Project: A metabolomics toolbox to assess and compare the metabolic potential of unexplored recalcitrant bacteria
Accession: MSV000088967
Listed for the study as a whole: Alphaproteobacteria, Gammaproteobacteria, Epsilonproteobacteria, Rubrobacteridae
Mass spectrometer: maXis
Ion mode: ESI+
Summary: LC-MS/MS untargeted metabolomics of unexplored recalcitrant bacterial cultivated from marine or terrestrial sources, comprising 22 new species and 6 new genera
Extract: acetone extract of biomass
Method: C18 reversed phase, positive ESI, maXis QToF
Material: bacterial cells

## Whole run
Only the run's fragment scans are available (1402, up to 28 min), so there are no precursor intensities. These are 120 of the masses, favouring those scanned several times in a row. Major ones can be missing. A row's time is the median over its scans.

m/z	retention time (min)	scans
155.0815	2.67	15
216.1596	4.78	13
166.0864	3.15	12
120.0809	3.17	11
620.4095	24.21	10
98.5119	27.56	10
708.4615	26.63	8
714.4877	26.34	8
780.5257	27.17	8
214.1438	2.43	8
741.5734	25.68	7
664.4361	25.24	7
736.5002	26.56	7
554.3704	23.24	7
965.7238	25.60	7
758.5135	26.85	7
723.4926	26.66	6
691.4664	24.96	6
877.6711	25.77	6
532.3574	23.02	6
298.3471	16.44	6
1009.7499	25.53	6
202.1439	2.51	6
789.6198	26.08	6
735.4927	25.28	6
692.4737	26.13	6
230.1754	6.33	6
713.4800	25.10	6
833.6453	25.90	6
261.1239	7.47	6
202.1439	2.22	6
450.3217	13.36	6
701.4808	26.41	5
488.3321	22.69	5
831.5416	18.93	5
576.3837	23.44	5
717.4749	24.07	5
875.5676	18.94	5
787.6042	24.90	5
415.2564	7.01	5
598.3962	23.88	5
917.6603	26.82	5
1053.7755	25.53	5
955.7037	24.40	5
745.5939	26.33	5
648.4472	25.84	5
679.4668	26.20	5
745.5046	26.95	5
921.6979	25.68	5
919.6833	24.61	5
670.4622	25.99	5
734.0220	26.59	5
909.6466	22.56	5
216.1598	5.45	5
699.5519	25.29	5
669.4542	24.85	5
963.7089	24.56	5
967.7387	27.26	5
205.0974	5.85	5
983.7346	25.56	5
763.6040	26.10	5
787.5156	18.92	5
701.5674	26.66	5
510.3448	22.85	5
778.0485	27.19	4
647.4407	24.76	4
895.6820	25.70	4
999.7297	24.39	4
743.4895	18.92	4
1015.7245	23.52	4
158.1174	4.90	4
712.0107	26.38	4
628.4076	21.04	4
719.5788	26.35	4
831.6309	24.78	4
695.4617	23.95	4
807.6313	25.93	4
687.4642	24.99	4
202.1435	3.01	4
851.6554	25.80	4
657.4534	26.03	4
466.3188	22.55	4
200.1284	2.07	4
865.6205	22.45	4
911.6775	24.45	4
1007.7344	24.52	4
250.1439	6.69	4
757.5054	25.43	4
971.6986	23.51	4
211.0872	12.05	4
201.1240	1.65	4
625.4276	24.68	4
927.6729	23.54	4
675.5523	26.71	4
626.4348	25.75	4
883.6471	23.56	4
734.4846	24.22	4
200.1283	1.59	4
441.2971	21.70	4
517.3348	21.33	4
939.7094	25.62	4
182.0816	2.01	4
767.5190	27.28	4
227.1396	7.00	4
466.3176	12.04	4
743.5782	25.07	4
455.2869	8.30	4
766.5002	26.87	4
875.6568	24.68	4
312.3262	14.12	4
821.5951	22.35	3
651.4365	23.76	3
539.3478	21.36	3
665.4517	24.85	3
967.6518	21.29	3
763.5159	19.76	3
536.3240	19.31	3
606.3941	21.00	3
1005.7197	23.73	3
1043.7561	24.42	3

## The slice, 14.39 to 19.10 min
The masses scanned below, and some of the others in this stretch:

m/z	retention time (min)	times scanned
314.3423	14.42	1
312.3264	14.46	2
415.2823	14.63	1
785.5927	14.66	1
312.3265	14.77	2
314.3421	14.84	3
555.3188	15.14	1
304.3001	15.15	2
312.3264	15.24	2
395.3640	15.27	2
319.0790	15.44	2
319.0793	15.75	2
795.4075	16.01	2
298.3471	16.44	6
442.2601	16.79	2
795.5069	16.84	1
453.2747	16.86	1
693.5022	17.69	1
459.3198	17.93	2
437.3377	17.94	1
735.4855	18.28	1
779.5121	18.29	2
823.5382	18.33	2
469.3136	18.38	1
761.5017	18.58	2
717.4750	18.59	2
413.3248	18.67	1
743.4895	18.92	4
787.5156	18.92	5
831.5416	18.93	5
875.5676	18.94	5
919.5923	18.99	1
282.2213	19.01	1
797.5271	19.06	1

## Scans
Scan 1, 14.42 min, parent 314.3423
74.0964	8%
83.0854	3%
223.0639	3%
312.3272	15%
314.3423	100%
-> Ion formula C20H44NO+; adduct and structure open.

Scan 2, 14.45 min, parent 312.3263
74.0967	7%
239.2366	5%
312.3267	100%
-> Ion C20H42NO+, likely [M+H]+ of C20H41NO; structure open. This scan alone may not settle the call.
Ranked candidates for C20H41NO [M+H]+:
  30% N,N-diethylhexadecanamide, CCCCCCCCCCCCCCCC(=O)N(CC)CC
  70% other
Peaks:
  312.3267 C20H42NO+ (precursor)
  239.2366 C16H31O+ loss of C4H11N
  74.0967 C4H12N+

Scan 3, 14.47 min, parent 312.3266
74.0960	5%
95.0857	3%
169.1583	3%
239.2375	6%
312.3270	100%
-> Ion C20H42NO+, likely [M+H]+ of C20H41NO; structure open.
Ranked candidates for C20H41NO [M+H]+:
  33% N,N-diethylhexadecanamide, CCCCCCCCCCCCCCCC(=O)N(CC)CC
  67% other
Peaks:
  312.3270 C20H42NO+ (precursor)
  239.2375 C16H31O+ loss of C4H11N
  169.1583 C11H21O+
  95.0857 C7H11+
  74.0960 C4H12N+

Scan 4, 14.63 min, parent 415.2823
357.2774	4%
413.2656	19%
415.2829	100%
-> Ion formula C24H40NaO4+; adduct and structure open.

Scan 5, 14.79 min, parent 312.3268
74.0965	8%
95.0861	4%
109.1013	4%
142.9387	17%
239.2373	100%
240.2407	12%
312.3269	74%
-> Ion formula C20H42NO+; adduct and structure open.
Ranked candidates for C20H42NO [M]+:
  17% ethyl-dimethyl-(5-oxohexadecyl)azanium, CCCCCCCCCCCC(=O)CCCC[N+](C)(C)CC
  83% other
Peaks:
  312.3269 C20H42NO+ (precursor)
  239.2373 C16H31O+ loss of C4H11N
  95.0861 C7H11+
  74.0965 C4H12N+

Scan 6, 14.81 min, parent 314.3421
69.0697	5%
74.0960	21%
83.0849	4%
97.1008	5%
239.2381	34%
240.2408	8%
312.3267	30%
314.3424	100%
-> Ion formula C20H44NO+; adduct and structure open.

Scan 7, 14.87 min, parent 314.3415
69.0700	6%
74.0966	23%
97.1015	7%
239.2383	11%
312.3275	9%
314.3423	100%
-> Ion formula C20H44NO+; adduct and structure open.
Peaks:
  314.3423 C20H44NO+ (precursor)
  97.1015 C7H13+
  74.0966 C4H12N+
  69.0700 C5H9+

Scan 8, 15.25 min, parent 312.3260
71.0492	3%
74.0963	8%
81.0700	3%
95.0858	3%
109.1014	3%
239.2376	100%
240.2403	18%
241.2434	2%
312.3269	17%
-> Ion formula C20H42NO+; adduct and structure open.
Ranked candidates for C20H42NO [M]+:
  17% ethyl-dimethyl-(5-oxohexadecyl)azanium, CCCCCCCCCCCC(=O)CCCC[N+](C)(C)CC
  83% other
Peaks:
  312.3269 C20H42NO+ (precursor)
  239.2376 C16H31O+ loss of C4H11N
  74.0963 C4H12N+

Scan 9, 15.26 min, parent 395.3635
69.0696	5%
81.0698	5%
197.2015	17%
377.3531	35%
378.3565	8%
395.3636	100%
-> Ion formula C24H47N2O2+; adduct and structure open.
Peaks:
  395.3636 C24H47N2O2+ (precursor)
  377.3531 C24H45N2O+ loss of H2O
  197.2015 C12H25N2+
  81.0698 C6H9+
  69.0696 C5H9+

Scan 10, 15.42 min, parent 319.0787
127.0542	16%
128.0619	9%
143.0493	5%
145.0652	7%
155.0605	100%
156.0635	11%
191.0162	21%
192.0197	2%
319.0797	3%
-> Ion formula probably C20H15O2S+. Much of the strong signal is not assigned to this ion.

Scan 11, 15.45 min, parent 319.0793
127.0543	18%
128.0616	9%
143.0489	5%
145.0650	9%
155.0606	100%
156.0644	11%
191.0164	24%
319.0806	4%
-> Ion formula probably C20H15O2S+. Much of the strong signal is not assigned to this ion.

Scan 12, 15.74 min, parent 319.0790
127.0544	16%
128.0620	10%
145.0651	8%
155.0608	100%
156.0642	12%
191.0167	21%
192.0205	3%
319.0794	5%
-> Ion formula probably C20H15O2S+. Much of the strong signal is not assigned to this ion.

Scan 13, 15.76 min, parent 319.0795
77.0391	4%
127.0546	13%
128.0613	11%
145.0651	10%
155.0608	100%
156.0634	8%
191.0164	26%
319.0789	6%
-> Ion formula probably C20H15O2S+. Much of the strong signal is not assigned to this ion.

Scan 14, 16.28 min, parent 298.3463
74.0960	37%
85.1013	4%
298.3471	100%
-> Ion formula C20H44N+; adduct and structure open.
Peaks:
  298.3471 C20H44N+ (precursor)
  85.1013 C6H13+
  74.0960 C4H12N+

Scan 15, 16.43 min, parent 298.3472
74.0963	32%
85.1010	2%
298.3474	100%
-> Ion formula C20H44N+; adduct and structure open. Class: Organonitrogen compounds.
Peaks:
  298.3474 C20H44N+ (precursor)
  85.1010 C6H13+
  74.0963 C4H12N+

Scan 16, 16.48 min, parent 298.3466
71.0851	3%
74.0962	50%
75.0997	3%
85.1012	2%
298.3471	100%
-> Ion formula C20H44N+; adduct and structure open.
Peaks:
  298.3471 C20H44N+ (precursor)
  85.1012 C6H13+
  74.0962 C4H12N+
  71.0851 C5H11+

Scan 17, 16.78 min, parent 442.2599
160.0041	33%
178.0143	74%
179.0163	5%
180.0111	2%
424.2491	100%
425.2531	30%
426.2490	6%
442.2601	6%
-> Ion C21H41NNaO5S+, likely [M+Na]+ of C21H41NO5S; structure open.
Peaks:
  442.2601 C21H41NNaO5S+ (precursor)
  424.2491 C21H39NNaO4S+ loss of H2O

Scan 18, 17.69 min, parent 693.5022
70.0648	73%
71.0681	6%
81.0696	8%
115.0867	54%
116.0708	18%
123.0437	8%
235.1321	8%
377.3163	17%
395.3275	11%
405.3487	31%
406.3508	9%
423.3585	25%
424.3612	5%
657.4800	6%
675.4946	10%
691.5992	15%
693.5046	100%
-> Ion formula probably C35H65N8O6+.
Peaks:
  693.5046 C35H65N8O6+ (precursor)
  675.4946 C35H63N8O5+ loss of H2O
  657.4800 C35H61N8O4+ loss of 2 H2O
  405.3487 C25H45N2O2+
  395.3275 C23H43N2O3+
  235.1321 C14H19O3+
  123.0437 C7H7O2+
  116.0708 C5H10NO2+
  115.0867 C5H11N2O+
  81.0696 C6H9+
  70.0648 C4H8N+

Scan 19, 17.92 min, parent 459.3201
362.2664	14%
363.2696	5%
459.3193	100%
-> Ion formula probably C25H44N2NaO4+.
Peaks:
  459.3193 C25H44N2NaO4+ (precursor)
  362.2664 C20H37NNaO3+ loss of C5H7NO

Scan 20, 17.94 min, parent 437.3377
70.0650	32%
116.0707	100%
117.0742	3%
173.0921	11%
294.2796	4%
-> Ion formula C25H45N2O4+; adduct and structure open. Class: Carboxylic acids and derivatives.
Peaks:
  173.0921 C7H13N2O3+
  116.0707 C5H10NO2+
  70.0650 C4H8N+

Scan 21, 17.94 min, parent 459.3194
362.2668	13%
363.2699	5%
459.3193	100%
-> Ion formula probably C25H44N2NaO4+.
Peaks:
  459.3193 C25H44N2NaO4+ (precursor)
  362.2668 C20H37NNaO3+ loss of C5H7NO

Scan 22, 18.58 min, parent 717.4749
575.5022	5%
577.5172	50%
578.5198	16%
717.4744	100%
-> Ion formula probably C42H67N2NaO4P+. This scan alone may not settle the call.

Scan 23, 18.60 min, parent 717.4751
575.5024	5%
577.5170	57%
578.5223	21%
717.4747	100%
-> Ion formula probably C42H67N2NaO4P+. This scan alone may not settle the call.

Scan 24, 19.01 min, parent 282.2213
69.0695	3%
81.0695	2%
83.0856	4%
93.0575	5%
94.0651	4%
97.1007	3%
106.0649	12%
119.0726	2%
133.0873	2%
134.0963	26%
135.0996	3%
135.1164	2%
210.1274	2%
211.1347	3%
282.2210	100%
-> [M+H]+ of C20H27N; best candidate, uncertain: N-phenyl-4-(2,4,4-trimethylpentan-2-yl)aniline, CC(C)(C)CC(C)(C)c1ccc(Nc2ccccc2)cc1.
Ranked candidates for C20H27N [M+H]+:
  53% N-phenyl-4-(2,4,4-trimethylpentan-2-yl)aniline, CC(C)(C)CC(C)(C)c1ccc(Nc2ccccc2)cc1
  10% DBDPA, CC(C)(C)c1ccc(Nc2ccc(C(C)(C)C)cc2)cc1
  6% 4-(2-methylheptan-2-yl)-N-phenylaniline, CCCCCC(C)(C)c1ccc(Nc2ccccc2)cc1
  31% other
Peaks:
  282.2210 C20H28N+ (precursor)
  211.1347 C15H17N+•
  210.1274 C15H16N+ loss of C5H12
  135.1164 C10H15+
  134.0963 C9H12N+
  106.0649 C7H8N+
  97.1007 C7H13+
  94.0651 C6H8N+
  93.0575 C6H7N+•
  83.0856 C6H11+
  81.0695 C6H9+
  69.0695 C5H9+

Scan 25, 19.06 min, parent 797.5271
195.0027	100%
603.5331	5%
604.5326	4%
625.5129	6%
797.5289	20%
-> Ion C42H79NaO10P+, likely [M+Na]+ of C42H79O10P; structure open.
Peaks:
  797.5289 C42H79NaO10P+ (precursor)
  195.0027 C3H9NaO6P+

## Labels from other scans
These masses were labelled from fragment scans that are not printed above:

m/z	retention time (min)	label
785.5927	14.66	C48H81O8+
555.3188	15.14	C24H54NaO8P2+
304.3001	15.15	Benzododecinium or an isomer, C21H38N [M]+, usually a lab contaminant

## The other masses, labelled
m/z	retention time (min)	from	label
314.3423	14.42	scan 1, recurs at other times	probably C20H44NO+ (perhaps background, or a peak's tail)
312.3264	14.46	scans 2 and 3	probably C20H41NO [M+H]+
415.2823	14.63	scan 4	probably C24H40NaO4+
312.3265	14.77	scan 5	C20H42NO+
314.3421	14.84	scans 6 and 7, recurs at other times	probably C20H44NO+ (perhaps background, or a peak's tail)
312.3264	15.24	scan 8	C20H42NO+
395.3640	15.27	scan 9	C24H47N2O2+
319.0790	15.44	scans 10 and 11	tentatively C20H15O2S+ (the spectrum may be mixed)
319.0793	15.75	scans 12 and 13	tentatively C20H15O2S+ (the spectrum may be mixed)
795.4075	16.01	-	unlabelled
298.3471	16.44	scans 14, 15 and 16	C20H44N+
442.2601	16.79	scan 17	probably C21H41NO5S [M+Na]+
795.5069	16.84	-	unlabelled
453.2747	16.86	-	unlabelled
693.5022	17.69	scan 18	tentatively C35H65N8O6+
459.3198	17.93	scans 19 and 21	tentatively C25H44N2NaO4+
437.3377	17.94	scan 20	C25H45N2O4+
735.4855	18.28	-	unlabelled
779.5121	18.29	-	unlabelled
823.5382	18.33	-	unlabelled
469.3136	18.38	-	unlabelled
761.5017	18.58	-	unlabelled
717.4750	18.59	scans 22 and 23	tentatively C42H67N2NaO4P+
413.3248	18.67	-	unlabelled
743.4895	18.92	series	probably a PEG-type polymer or detergent, one of a series 44.026 Da apart in neutral mass
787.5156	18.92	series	probably a PEG-type polymer or detergent, one of a series 44.026 Da apart in neutral mass
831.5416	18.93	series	probably a PEG-type polymer or detergent, one of a series 44.026 Da apart in neutral mass
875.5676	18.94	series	probably a PEG-type polymer or detergent, one of a series 44.026 Da apart in neutral mass
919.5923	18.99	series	probably a PEG-type polymer or detergent, one of a series 44.026 Da apart in neutral mass
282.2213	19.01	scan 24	tentatively N-phenyl-4-(2,4,4-trimethylpentan-2-yl)aniline, C20H27N [M+H]+, usually a lab contaminant
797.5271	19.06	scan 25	probably C42H79O10P [M+Na]+